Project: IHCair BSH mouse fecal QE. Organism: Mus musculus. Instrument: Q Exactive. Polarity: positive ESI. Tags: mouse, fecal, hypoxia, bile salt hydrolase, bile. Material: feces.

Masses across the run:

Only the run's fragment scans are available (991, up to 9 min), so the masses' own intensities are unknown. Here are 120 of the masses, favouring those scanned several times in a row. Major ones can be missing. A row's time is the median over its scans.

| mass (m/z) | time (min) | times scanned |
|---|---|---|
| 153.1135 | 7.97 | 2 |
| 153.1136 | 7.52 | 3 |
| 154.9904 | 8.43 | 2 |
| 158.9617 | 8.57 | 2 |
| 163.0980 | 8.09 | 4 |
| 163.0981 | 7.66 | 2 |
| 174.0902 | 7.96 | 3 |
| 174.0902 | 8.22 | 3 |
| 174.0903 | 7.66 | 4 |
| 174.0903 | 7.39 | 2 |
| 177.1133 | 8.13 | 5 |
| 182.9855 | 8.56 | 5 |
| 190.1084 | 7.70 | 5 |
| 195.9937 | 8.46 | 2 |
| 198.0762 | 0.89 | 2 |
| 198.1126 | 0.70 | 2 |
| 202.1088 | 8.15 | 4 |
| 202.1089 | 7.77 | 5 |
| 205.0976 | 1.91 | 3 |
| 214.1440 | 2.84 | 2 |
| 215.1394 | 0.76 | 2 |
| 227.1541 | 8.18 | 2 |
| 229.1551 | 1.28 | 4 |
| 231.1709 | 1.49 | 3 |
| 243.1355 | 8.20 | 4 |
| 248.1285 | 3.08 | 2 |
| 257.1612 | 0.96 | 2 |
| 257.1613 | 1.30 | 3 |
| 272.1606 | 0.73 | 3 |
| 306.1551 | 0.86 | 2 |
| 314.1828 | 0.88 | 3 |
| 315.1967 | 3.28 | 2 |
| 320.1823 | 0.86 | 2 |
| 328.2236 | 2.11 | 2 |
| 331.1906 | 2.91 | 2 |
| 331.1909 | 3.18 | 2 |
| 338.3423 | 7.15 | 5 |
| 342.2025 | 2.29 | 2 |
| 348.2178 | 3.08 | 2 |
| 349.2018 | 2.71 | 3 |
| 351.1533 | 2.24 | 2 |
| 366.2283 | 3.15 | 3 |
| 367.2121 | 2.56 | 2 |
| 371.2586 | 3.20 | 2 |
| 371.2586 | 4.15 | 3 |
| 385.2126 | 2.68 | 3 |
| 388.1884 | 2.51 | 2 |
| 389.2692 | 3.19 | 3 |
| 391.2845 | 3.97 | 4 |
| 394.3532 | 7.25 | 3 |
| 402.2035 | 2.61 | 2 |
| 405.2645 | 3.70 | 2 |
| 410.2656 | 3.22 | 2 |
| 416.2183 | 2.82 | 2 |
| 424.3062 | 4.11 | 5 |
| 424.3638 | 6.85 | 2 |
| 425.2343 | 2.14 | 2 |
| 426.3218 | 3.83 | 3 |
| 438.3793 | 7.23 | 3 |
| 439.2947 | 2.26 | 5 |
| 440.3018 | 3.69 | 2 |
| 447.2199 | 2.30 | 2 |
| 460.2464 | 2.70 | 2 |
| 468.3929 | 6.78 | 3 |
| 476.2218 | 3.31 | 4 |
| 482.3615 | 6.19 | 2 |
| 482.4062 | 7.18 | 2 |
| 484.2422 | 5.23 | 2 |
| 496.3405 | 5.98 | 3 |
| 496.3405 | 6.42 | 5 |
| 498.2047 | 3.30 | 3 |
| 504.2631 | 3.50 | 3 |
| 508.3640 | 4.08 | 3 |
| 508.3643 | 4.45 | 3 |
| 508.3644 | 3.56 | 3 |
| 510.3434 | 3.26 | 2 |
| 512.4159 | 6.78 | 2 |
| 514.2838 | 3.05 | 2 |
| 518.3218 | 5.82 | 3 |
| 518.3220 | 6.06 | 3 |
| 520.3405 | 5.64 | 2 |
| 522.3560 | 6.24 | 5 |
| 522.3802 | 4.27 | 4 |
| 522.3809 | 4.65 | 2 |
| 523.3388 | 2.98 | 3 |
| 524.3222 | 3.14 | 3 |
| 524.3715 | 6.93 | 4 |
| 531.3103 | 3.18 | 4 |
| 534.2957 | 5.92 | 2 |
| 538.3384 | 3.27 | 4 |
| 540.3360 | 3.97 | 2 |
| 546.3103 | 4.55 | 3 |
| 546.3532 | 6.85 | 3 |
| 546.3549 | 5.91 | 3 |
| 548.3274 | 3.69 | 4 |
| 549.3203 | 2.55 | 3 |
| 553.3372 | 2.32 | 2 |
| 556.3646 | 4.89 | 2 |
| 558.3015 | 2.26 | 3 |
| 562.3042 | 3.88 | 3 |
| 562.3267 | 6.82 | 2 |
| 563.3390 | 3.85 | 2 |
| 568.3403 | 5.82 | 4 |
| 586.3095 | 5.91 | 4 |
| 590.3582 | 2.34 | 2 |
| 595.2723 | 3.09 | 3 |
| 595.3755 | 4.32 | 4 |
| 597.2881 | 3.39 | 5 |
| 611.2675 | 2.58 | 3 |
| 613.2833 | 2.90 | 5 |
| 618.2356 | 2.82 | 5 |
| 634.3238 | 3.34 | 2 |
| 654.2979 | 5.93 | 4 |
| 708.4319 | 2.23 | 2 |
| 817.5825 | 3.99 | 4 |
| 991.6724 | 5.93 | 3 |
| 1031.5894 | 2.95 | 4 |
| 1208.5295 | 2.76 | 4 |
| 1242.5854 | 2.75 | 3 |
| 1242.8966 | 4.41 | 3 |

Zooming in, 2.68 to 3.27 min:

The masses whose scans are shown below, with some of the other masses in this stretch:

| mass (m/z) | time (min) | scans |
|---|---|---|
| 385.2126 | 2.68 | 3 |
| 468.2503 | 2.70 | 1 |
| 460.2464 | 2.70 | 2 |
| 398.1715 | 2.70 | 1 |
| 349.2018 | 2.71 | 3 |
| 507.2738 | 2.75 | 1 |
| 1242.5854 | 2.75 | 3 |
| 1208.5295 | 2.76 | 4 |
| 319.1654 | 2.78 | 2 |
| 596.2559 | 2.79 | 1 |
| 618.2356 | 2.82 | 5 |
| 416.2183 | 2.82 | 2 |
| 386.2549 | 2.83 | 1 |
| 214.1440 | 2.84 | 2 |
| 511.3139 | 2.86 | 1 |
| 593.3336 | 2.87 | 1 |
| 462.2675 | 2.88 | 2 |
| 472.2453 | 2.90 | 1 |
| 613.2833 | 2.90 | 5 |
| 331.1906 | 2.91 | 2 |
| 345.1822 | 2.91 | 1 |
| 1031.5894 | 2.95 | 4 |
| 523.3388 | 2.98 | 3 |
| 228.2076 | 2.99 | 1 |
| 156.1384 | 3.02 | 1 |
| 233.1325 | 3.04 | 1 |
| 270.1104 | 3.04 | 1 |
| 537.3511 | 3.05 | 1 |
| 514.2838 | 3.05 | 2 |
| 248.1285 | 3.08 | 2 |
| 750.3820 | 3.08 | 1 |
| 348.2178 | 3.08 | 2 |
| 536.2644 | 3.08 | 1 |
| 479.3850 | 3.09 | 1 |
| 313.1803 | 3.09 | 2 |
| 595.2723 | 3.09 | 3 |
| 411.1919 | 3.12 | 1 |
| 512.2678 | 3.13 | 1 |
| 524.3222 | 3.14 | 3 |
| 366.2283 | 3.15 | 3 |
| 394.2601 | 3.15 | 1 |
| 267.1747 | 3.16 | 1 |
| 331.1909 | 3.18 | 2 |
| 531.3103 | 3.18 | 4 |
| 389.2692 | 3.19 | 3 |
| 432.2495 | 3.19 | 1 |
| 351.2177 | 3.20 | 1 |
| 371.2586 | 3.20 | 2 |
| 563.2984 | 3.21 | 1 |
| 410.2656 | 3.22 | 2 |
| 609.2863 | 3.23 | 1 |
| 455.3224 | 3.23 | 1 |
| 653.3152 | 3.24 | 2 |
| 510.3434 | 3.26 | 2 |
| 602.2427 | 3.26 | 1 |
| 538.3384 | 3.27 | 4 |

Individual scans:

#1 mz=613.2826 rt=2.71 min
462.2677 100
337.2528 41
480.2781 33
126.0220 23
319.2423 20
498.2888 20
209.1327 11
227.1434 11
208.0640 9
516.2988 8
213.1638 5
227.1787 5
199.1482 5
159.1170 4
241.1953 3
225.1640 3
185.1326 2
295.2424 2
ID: Ion formula C26H49N2O10S2+; adduct and structure open. Estimated probability 0.99. Likely class: Steroids and steroid derivatives.
Peak formulas, by exact mass: 126.0220: C2H8NO3S+ | 199.1482: C15H19+ | 208.0640: C7H14NO4S+ | 213.1638: C16H21+ | 227.1434: C16H19O+ | 227.1787: C17H23+ | 516.2988: C26H46NO7S+ (H3NO3S lost)

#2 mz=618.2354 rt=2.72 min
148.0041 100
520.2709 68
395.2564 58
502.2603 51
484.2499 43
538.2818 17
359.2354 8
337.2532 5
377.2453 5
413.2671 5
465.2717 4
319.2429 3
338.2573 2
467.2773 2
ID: [M+Na]+ of C26H45NO10S2; a weak lead is 3-Sulfocholyltaurine, CC(CCC(=O)NCCS(=O)(=O)O)C1CCC2C3C(O)CC4CC(OS(=O)(=O)O)CCC4(C)C3CC(O)C12C or something close to it. Estimated probability 0.52. Likely class: Steroids and steroid derivatives.
Possible structures for C26H45NO10S2 [M+Na]+ (probability): 0.14 3-Sulfocholyltaurine, CC(CCC(=O)NCCS(=O)(=O)O)C1CCC2C3C(O)CC4CC(OS(=O)(=O)O)CCC4(C)C3CC(O)C12C | 0.09 CC(CCC(=O)NCCS(=O)(=O)O)C1CCC2C3C(OS(=O)(=O)O)CC4CC(O)CCC4(C)C3CC(O)C12C | 0.07 CC(CCC(=O)NCCS(=O)(=O)O)C1CCC2C3C(OS(=O)(=O)O)C(O)C4CC(O)CCC4(C)C3CCC12C | 0.70 none of these
Peak formulas, by exact mass: 413.2671: C24H38NaO4+ | 484.2499: C25H40O7S+• | 502.2603: C25H42O8S+• | 520.2709: C26H43NNaO6S+ (H2O4S lost) | 538.2818: C26H45NNaO7S+ (SO3 lost)

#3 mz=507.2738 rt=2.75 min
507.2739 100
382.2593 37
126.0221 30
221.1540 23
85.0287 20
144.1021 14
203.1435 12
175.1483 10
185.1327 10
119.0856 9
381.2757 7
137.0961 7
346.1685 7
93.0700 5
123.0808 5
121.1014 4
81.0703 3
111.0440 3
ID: Ion C23H43N2O8S+, likely [M+H]+ of C23H42N2O8S; structure open. Estimated probability 0.76.
Possible structures for C23H42N2O8S [M+H]+ (probability): 0.11 C[N+](C)(C)CC(CC(=O)[O-])OC(=O)CCCCCCCC=CCCCC(=O)NCCS(=O)(=O)O (in silico) | 0.89 none of these
Peak formulas, by exact mass: 81.0703: C6H9+ | 85.0287: C4H5O2+ | 93.0700: C7H9+ | 111.0440: C6H7O2+ | 119.0856: C9H11+ | 121.1014: C9H13+ | 123.0808: C8H11O+ | 126.0221: C2H8NO3S+ | 137.0961: C9H13O+ | 144.1021: C7H14NO2+ | 175.1483: C13H19+ | 185.1327: C14H17+ | 203.1435: C14H19O+ | 221.1540: C14H21O2+ | 346.1685: C16H28NO5S+ | 381.2757: C21H37N2O4+ | 382.2593: C21H36NO5+ | 507.2739: precursor

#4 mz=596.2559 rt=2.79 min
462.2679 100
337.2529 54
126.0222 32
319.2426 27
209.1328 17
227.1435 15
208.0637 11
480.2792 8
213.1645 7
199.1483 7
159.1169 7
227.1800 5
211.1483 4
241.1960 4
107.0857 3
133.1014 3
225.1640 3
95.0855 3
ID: Appears at about the same time as scan 2, and together they fit one molecule, C26H45NO10S2, as [M+Na]+ there and [M+H]+ here. So this ion is probably C26H46NO10S2+.
Peak formulas, by exact mass: 126.0222: C2H8NO3S+ | 159.1169: C12H15+ | 199.1483: C15H19+ | 208.0637: C7H14NO4S+ | 209.1328: C16H17+ | 211.1483: C16H19+ | 213.1645: C16H21+ | 227.1435: C16H19O+ | 227.1800: C17H23+ | 319.2426: C24H31+ | 337.2529: C24H33O+ | 480.2792: C22H42NO10+

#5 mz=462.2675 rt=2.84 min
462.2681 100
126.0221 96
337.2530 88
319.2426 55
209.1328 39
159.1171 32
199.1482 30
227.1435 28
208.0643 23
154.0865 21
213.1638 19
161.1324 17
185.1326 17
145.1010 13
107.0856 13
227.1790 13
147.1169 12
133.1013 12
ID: Best ion formula, uncertain: C26H40NO4S+. May be an in-source fragment. Estimated probability 0.64.
Peak formulas, by exact mass: 107.0856: C8H11+ | 126.0221: C2H8NO3S+ | 133.1013: C10H13+ | 145.1010: C11H13+ | 147.1169: C11H15+ | 154.0865: C8H12NO2+ | 159.1171: C12H15+ | 161.1324: C12H17+ | 185.1326: C14H17+ | 199.1482: C15H19+ | 208.0643: C7H14NO4S+ | 209.1328: C16H17+ | 213.1638: C16H21+ | 227.1435: C16H19O+ | 227.1790: C17H23+ | 319.2426: C24H31+ | 337.2530: C24H33O+ | 462.2681: precursor

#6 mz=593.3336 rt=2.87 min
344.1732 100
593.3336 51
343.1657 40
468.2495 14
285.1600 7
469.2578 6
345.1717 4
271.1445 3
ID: Ion C33H45N4O6+, likely [M+H]+ of C33H44N4O6; structure open. Estimated probability 0.74. Likely class: Tetrapyrroles and derivatives.
Possible structures for C33H44N4O6 [M+H]+ (probability): 0.16 CCC1=C(C)C(Cc2[nH]c(C=C3N=C(CC4NC(=O)C(C)C4CC)C(C)=C3CCC(=O)O)c(CCC(=O)O)c2C)NC1=O (in silico) | 0.84 none of these
Peak formulas, by exact mass: 285.1600: C17H21N2O2+ | 343.1657: C19H23N2O4+ | 344.1732: C19H24N2O4+• | 468.2495: C26H34N3O5+ | 593.3336: precursor

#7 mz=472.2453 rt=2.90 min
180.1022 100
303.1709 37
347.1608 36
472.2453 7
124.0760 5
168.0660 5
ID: Ranked ion formulas (unconfirmed): C25H34N3O6+ 0.53; C23H39NO7P+ 0.29. Top candidate: [M+H]+ of C25H33N3O6. Under C25H34N3O6+: assigned ions: 347.1608 C18H23N2O5+, 303.1709 C17H23N2O3+, 180.1022 C10H14NO2+, 168.0660 C8H10NO3+, 124.0760 C7H10NO+. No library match.

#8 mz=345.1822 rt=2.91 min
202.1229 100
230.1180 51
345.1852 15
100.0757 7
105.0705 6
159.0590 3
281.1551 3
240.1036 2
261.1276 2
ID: Ion C19H25N2O4+, likely [M+H]+ of C19H24N2O4; structure open. This ion alone may not settle the call. Estimated probability 0.86.
Peak formulas, by exact mass: 100.0757: C5H10NO+ | 105.0705: C8H9+ | 202.1229: C13H16NO+ | 230.1180: C14H16NO2+ | 345.1852: precursor

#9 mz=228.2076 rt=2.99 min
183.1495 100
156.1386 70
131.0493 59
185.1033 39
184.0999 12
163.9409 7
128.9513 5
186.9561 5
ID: Best ion formula, uncertain: C12H26N3O+. The call may need more than this one scan. Estimated probability 0.71.
Peak formulas, by exact mass: 156.1386: C9H18NO+ (C3H8N2 lost) | 183.1495: C10H19N2O+ (C2H7N lost)

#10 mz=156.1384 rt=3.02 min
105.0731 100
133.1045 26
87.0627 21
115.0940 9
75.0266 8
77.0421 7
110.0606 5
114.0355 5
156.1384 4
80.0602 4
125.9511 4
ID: Ion formula C9H18NO+; adduct and structure open. May be an in-source fragment. Some main peaks are unassigned, so the spectrum may be mixed.

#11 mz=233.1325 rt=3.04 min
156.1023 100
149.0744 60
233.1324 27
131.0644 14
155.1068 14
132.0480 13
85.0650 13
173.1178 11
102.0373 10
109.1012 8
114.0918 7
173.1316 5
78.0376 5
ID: Ion C10H21N2O2S+, likely [M+H]+ of C10H20N2O2S; structure open. Estimated probability 0.85. Likely class: Carboxylic acids and derivatives.
Possible structures for C10H20N2O2S [M+H]+ (probability): 0.13 CC(C)CC(=O)NCCC(=O)NCCS (in silico) | 0.87 none of these
Peak formulas, by exact mass: 78.0376: C2H8NS+ | 85.0650: C5H9O+ | 102.0373: C4H8NS+ | 109.1012: C8H13+ | 114.0918: C6H12NO+ | 131.0644: C5H11N2S+ | 132.0480: C5H10NOS+ | 149.0744: C5H13N2OS+ (C5H8O lost) | 155.1068: C9H15O2+ (CH6N2S lost) | 156.1023: C8H14NO2+ (C2H7NS lost) | 233.1324: precursor

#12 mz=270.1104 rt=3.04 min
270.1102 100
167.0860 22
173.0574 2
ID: [M+Na]+ of C14H17NO3; best candidate, uncertain: 1-(3-phenylpropanoyl)pyrrolidine-2-carboxylic acid, O=C(O)C1CCCN1C(=O)CCc1ccccc1. Estimated probability 0.55. Likely class: Carboxylic acids and derivatives. This ion alone may not settle the call.
Peak formulas, by exact mass: 167.0860: C13H11+ | 173.0574: C9H10NaO2+ (C5H7NO lost) | 270.1102: precursor

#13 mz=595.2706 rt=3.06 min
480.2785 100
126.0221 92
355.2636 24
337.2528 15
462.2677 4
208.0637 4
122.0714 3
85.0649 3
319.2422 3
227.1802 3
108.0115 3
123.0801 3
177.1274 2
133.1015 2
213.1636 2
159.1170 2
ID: Ion C26H47N2O9S2+, likely [M+NH4]+ of C26H43NO9S2; structure open. Estimated probability 0.94. Likely class: Steroids and steroid derivatives.
Possible structures for C26H43NO9S2 [M+NH4]+ (probability): 0.19 CC(CCC(=O)NCCS(=O)(=O)O)C1CCC2C3C(OS(=O)(=O)O)CC4CC(=O)CCC4(C)C3CCC12C (in silico) | 0.81 none of these
Peak formulas, by exact mass: 126.0221: C2H8NO3S+ | 355.2636: C24H35O2+

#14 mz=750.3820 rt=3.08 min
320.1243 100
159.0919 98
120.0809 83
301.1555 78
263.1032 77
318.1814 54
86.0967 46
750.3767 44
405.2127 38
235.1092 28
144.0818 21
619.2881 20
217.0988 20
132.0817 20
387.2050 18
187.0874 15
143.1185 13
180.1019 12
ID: Ion C38H52N7O9+, likely [M+H]+ of C38H51N7O9; structure open. Estimated probability 0.95. Likely class: Polypeptides.
Peak formulas, by exact mass: 86.0967: C5H12N+ | 120.0809: C8H10N+ | 132.0817: C9H10N+ | 143.1185: C7H15N2O+ | 144.0818: C10H10N+ | 159.0919: C10H11N2+ | 180.1019: C10H14NO2+ | 187.0874: C11H11N2O+ | 235.1092: C12H15N2O3+ | 301.1555: C17H21N2O3+ | 318.1814: C17H24N3O3+ | 750.3767: precursor

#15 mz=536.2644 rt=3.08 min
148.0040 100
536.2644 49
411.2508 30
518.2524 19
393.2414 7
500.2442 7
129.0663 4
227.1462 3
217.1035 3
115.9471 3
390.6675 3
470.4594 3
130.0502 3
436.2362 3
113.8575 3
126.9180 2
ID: [M+Na]+ of C26H43NO7S; a weak lead is CC(CCC(=O)NCCS(=O)(=O)O)C1CCC2C3C(O)CC4CC(O)CCC4(C)C3CC(=O)C12C or something close to it. Estimated probability 0.62. Likely class: Steroids and steroid derivatives.
Peak formulas, by exact mass: 411.2508: C24H36NaO4+ | 536.2644: precursor

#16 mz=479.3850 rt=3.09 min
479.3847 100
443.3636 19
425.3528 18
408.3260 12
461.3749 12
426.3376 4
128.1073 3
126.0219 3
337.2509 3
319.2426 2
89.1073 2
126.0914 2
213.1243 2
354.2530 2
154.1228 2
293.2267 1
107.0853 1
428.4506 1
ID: Tentative: Putrescine-CA (C28H50N2O4, [M+H]+), CC(CCC(=O)NCCCCN)C1CCC2C3C(O)CC4CC(O)CCC4(C)C3CC(O)C12C, or a close isomer.
Peak formulas, by exact mass: 89.1073: C4H13N2+ | 107.0853: C8H11+ | 126.0914: C7H12NO+ | 128.1073: C7H14NO+ | 154.1228: C9H16NO+ | 408.3260: C28H42NO+ | 425.3528: C28H45N2O+ (3 H2O lost) | 426.3376: C28H44NO2+ (2 H2O + NH3 lost) | 443.3636: C28H47N2O2+ (2 H2O lost) | 461.3749: C28H49N2O3+ (H2O lost) | 479.3847: precursor

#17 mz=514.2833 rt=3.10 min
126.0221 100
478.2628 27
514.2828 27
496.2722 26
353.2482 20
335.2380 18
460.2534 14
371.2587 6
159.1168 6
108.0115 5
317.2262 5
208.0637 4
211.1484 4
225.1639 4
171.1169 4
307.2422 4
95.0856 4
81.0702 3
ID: Elutes with scan 15, and together they fit one molecule, C26H43NO7S, as [M+Na]+ there and [M+H]+ here. That would make the ion C26H44NO7S+.
Peak formulas, by exact mass: 81.0702: C6H9+ | 95.0856: C7H11+ | 108.0115: C2H6NO2S+ | 126.0221: C2H8NO3S+ | 159.1168: C12H15+ | 208.0637: C7H14NO4S+ | 211.1484: C16H19+ | 335.2380: C24H31O+ | 353.2482: C24H33O2+ | 371.2587: C24H35O3+ | 478.2628: C26H40NO5S+ (2 H2O lost) | 496.2722: C26H42NO6S+ (H2O lost) | 514.2828: precursor

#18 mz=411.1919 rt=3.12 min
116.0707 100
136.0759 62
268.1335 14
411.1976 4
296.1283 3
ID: Ion C23H27N2O5+, likely [M+H]+ of C23H26N2O5; structure open. Estimated probability 0.99. Likely class: Carboxylic acids and derivatives.
Possible structures for C23H26N2O5 [M+H]+ (probability): 0.19 O=C(CCc1ccccc1)NC(Cc1ccc(O)cc1)C(=O)N1CCCC1C(=O)O (in silico) | 0.81 none of these
Peak formulas, by exact mass: 116.0707: C5H10NO2+ | 136.0759: C8H10NO+ | 268.1335: C17H18NO2+

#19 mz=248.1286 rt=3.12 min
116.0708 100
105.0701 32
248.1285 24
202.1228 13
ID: Comes out with scan 12, and together they fit one molecule, C14H17NO3, as [M+Na]+ there and [M+H]+ here. [M+H]+ of C14H17NO3; best candidate, uncertain: 1-(3-phenylpropanoyl)pyrrolidine-2-carboxylic acid, O=C(O)C1CCCN1C(=O)CCc1ccccc1. Estimated probability 0.59. Likely class: Carboxylic acids and derivatives.
Possible structures for C14H17NO3 [M+H]+ (probability): 0.59 1-(3-phenylpropanoyl)pyrrolidine-2-carboxylic acid, O=C(O)C1CCCN1C(=O)CCc1ccccc1 | 0.41 none of these
Peak formulas, by exact mass: 105.0701: C8H9+ | 116.0708: C5H10NO2+ | 202.1228: C13H16NO+ (CH2O2 lost) | 248.1285: precursor

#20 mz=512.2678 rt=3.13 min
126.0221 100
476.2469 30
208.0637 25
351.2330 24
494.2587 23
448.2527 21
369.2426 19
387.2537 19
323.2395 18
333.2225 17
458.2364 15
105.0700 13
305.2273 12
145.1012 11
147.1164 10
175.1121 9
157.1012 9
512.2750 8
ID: Ion formula C26H42NO7S+; adduct and structure open. Estimated probability 0.99. Likely class: Steroids and steroid derivatives.
Peak formulas, by exact mass: 105.0700: C8H9+ | 126.0221: C2H8NO3S+ | 145.1012: C11H13+ | 147.1164: C11H15+ | 157.1012: C12H13+ | 175.1121: C12H15O+ | 208.0637: C7H14NO4S+ | 305.2273: C23H29+ | 323.2395: C20H35OS+ | 333.2225: C24H29O+ | 351.2330: C24H31O2+ | 369.2426: C24H33O3+ | 387.2537: C24H35O4+ | 448.2527: C25H38NO4S+ (CH2O2 + H2O lost) | 458.2364: C26H36NO4S+ (3 H2O lost) | 476.2469: C26H38NO5S+ (2 H2O lost) | 494.2587: C26H40NO6S+ (H2O lost)

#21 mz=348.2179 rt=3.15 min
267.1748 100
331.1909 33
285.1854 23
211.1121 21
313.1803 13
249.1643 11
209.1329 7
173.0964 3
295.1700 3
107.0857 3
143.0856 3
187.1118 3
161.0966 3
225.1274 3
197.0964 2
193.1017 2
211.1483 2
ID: Ion C20H30NO4+, likely [M+NH4]+ of C20H26O4; structure open. Estimated probability 0.99.
Possible structures for C20H26O4 [M+NH4]+ (probability): 0.07 C=C(CO)c1ccc2c(c1)C(O)CC1C(C)(C(=O)O)CCCC21C | 0.03 15-Hydroxy-7-oxodehydroabietic acid, CC(C)(O)c1ccc2c(c1)C(=O)CC1C(C)(C(=O)O)CCCC21C | 0.90 none of these
Peak formulas, by exact mass: 249.1643: C19H21+ | 267.1748: C19H23O+ | 285.1854: C19H25O2+ (CH5NO2 lost) | 313.1803: C20H25O3+ (H2O + NH3 lost) | 331.1909: C20H27O4+ (NH3 lost)

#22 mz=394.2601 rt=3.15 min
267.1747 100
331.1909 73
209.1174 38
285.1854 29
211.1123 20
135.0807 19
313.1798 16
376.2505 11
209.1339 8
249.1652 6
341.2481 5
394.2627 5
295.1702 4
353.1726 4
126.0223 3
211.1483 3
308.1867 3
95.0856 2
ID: Ion formula C22H36NO5+; adduct and structure open. Estimated probability 0.96.
Peak formulas, by exact mass: 135.0807: C9H11O+ | 209.1174: C12H17O3+ | 211.1123: C15H15O+ | 249.1652: C19H21+ | 267.1747: C19H23O+ | 285.1854: C19H25O2+ | 295.1702: C20H23O2+ | 313.1798: C20H25O3+ | 331.1909: C20H27O4+ | 376.2505: C22H34NO4+ (H2O lost) | 394.2627: precursor

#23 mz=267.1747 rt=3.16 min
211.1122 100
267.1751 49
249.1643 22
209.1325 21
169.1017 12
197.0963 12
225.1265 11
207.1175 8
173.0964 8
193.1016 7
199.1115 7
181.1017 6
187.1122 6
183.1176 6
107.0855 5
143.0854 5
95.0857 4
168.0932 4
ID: Ion formula C19H23O+; adduct and structure open. Estimated probability 0.99.
Peak formulas, by exact mass: 95.0857: C7H11+ | 107.0855: C8H11+ | 143.0854: C11H11+ | 169.1017: C13H13+ (C6H10O lost) | 173.0964: C12H13O+ (C7H10 lost) | 181.1017: C14H13+ (C5H10O lost) | 183.1176: C14H15+ (C5H8O lost) | 187.1122: C13H15O+ (C6H8 lost) | 193.1016: C15H13+ (C4H10O lost) | 197.0963: C14H13O+ (C5H10 lost) | 199.1115: C14H15O+ (C5H8 lost) | 207.1175: C16H15+ (C3H8O lost) | 209.1325: C16H17+ (C3H6O lost) | 211.1122: C15H15O+ (C4H8 lost) | 249.1643: C19H21+ (H2O lost) | 267.1751: precursor

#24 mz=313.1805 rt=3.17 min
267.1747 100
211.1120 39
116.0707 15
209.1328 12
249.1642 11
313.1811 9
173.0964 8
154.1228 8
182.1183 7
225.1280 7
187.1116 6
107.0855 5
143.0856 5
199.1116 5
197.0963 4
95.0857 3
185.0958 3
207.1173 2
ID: Comes out with scan 21, and together they fit one molecule, C20H26O4, as [M+NH4]+ there and [M+H-H2O]+ here. So this ion is probably C20H25O3+.
Peak formulas, by exact mass: 107.0855: C8H11+ | 143.0856: C11H11+ | 173.0964: C12H13O+ | 187.1116: C13H15O+ | 197.0963: C14H13O+ | 199.1116: C14H15O+ | 209.1328: C16H17+ | 211.1120: C15H15O+ | 225.1280: C16H17O+ (C4H8O2 lost) | 249.1642: C19H21+ (CH2O2 + H2O lost) | 267.1747: C19H23O+ (CH2O2 lost) | 313.1811: precursor

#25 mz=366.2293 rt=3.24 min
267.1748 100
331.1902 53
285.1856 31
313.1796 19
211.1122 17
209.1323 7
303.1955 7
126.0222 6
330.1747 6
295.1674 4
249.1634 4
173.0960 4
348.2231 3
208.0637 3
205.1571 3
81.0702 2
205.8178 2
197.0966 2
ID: Ion C20H32NO5+, likely [M+NH4]+ of C20H28O5; structure open. Estimated probability 0.97.
Peak formulas, by exact mass: 249.1634: C19H21+ | 267.1748: C19H23O+ | 285.1856: C19H25O2+ | 303.1955: C19H27O3+ (CH5NO2 lost) | 313.1796: C20H25O3+ (2 H2O + NH3 lost) | 331.1902: C20H27O4+ (H2O + NH3 lost)

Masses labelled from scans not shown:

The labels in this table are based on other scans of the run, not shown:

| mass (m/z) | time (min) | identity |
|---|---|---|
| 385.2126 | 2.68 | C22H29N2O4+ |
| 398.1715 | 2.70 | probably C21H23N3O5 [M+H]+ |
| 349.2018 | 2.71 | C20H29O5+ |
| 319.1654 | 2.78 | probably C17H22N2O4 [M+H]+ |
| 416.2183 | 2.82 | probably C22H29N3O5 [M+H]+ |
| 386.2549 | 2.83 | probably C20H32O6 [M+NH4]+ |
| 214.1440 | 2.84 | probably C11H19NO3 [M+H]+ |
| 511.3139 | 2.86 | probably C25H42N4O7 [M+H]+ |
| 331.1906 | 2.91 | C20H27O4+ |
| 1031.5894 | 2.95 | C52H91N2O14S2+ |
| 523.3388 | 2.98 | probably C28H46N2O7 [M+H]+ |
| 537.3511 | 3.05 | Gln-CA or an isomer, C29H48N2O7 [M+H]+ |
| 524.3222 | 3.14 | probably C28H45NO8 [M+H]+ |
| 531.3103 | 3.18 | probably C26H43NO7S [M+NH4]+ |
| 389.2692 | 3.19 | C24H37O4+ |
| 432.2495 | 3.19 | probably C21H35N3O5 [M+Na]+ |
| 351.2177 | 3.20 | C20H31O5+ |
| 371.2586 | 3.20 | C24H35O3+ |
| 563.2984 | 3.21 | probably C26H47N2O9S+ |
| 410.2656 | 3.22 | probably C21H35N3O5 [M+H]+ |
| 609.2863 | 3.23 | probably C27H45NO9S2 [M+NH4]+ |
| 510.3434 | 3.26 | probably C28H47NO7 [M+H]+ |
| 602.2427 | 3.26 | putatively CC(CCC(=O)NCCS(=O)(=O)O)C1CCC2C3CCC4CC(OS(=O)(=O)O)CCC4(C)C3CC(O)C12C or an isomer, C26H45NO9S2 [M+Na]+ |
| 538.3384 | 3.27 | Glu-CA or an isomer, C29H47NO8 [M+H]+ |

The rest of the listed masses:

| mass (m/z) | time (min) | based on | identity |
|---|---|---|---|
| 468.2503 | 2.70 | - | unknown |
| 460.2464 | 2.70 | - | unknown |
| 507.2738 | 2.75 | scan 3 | probably C23H42N2O8S [M+H]+ |
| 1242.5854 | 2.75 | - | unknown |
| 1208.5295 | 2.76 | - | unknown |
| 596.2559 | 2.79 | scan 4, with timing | probably [M+H]+ of the molecule that gives 618.2356 (tentatively 3-Sulfocholyltaurine or an isomer) |
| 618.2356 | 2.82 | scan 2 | tentatively 3-Sulfocholyltaurine or an isomer, C26H45NO10S2 [M+Na]+ |
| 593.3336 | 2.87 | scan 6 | probably C33H44N4O6 [M+H]+ |
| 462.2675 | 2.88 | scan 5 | tentatively C26H40NO4S+ |
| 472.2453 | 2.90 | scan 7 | unknown |
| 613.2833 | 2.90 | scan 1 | C26H49N2O10S2+ |
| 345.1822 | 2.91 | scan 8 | probably C19H24N2O4 [M+H]+ |
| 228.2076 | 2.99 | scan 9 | tentatively C12H26N3O+ |
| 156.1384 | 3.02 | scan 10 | probably C9H18NO+ (the spectrum may be mixed) |
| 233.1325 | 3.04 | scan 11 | probably C10H20N2O2S [M+H]+ |
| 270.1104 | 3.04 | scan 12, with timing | probably [M+Na]+ of the molecule that gives 248.1285 (C14H17NO3) |
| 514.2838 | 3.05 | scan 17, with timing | probably [M+H]+ of the molecule that gives 536.2644 (C26H43NO7S) |
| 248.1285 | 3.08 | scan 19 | tentatively 1-(3-phenylpropanoyl)pyrrolidine-2-carboxylic acid, C14H17NO3 [M+H]+ |
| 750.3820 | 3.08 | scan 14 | probably C38H51N7O9 [M+H]+ |
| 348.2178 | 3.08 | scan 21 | probably C20H26O4 [M+NH4]+ |
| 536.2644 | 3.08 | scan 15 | tentatively CC(CCC(=O)NCCS(=O)(=O)O)C1CCC2C3C(O)CC4CC(O)CCC4(C)C3CC(=O)C12C or an isomer, C26H43NO7S [M+Na]+ |
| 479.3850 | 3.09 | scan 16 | tentatively Putrescine-CA or an isomer, C28H50N2O4 [M+H]+ |
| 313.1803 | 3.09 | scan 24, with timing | probably [M+H-2H2O]+ of the molecule that gives 366.2283 (C20H28O5) |
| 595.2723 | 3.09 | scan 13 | probably C26H43NO9S2 [M+NH4]+ |
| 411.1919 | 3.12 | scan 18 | probably C23H26N2O5 [M+H]+ |
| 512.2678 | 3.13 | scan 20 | C26H42NO7S+ |
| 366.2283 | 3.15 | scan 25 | probably C20H28O5 [M+NH4]+ |
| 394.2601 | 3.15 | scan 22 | C22H36NO5+ |
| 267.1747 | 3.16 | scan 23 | C19H23O+ |
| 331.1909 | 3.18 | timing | probably [M+H-H2O]+ of the molecule that gives 366.2283 (C20H28O5) |
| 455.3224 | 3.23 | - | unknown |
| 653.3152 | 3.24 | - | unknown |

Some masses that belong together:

- At 2.82 min, 2 masses probably come from one molecule, tentatively 3-Sulfocholyltaurine or an isomer (C26H45NO10S2): 618.2356 [M+Na]+ and 596.2559 [M+H]+.
- At 3.08 min, 2 masses probably come from one molecule, tentatively 1-(3-phenylpropanoyl)pyrrolidine-2-carboxylic acid (C14H17NO3): 248.1285 [M+H]+ and 270.1104 [M+Na]+.
- At 3.08 min, 2 masses probably come from one molecule, tentatively CC(CCC(=O)NCCS(=O)(=O)O)C1CCC2C3C(O)CC4CC(O)CCC4(C)C3CC(=O)C12C or an isomer (C26H43NO7S): 536.2644 [M+Na]+ and 514.2838 [M+H]+.
- At 3.15 min, 3 masses probably come from one molecule, C20H28O5: 366.2283 [M+NH4]+, 331.1909 [M+H-H2O]+ and 313.1803 [M+H-2H2O]+.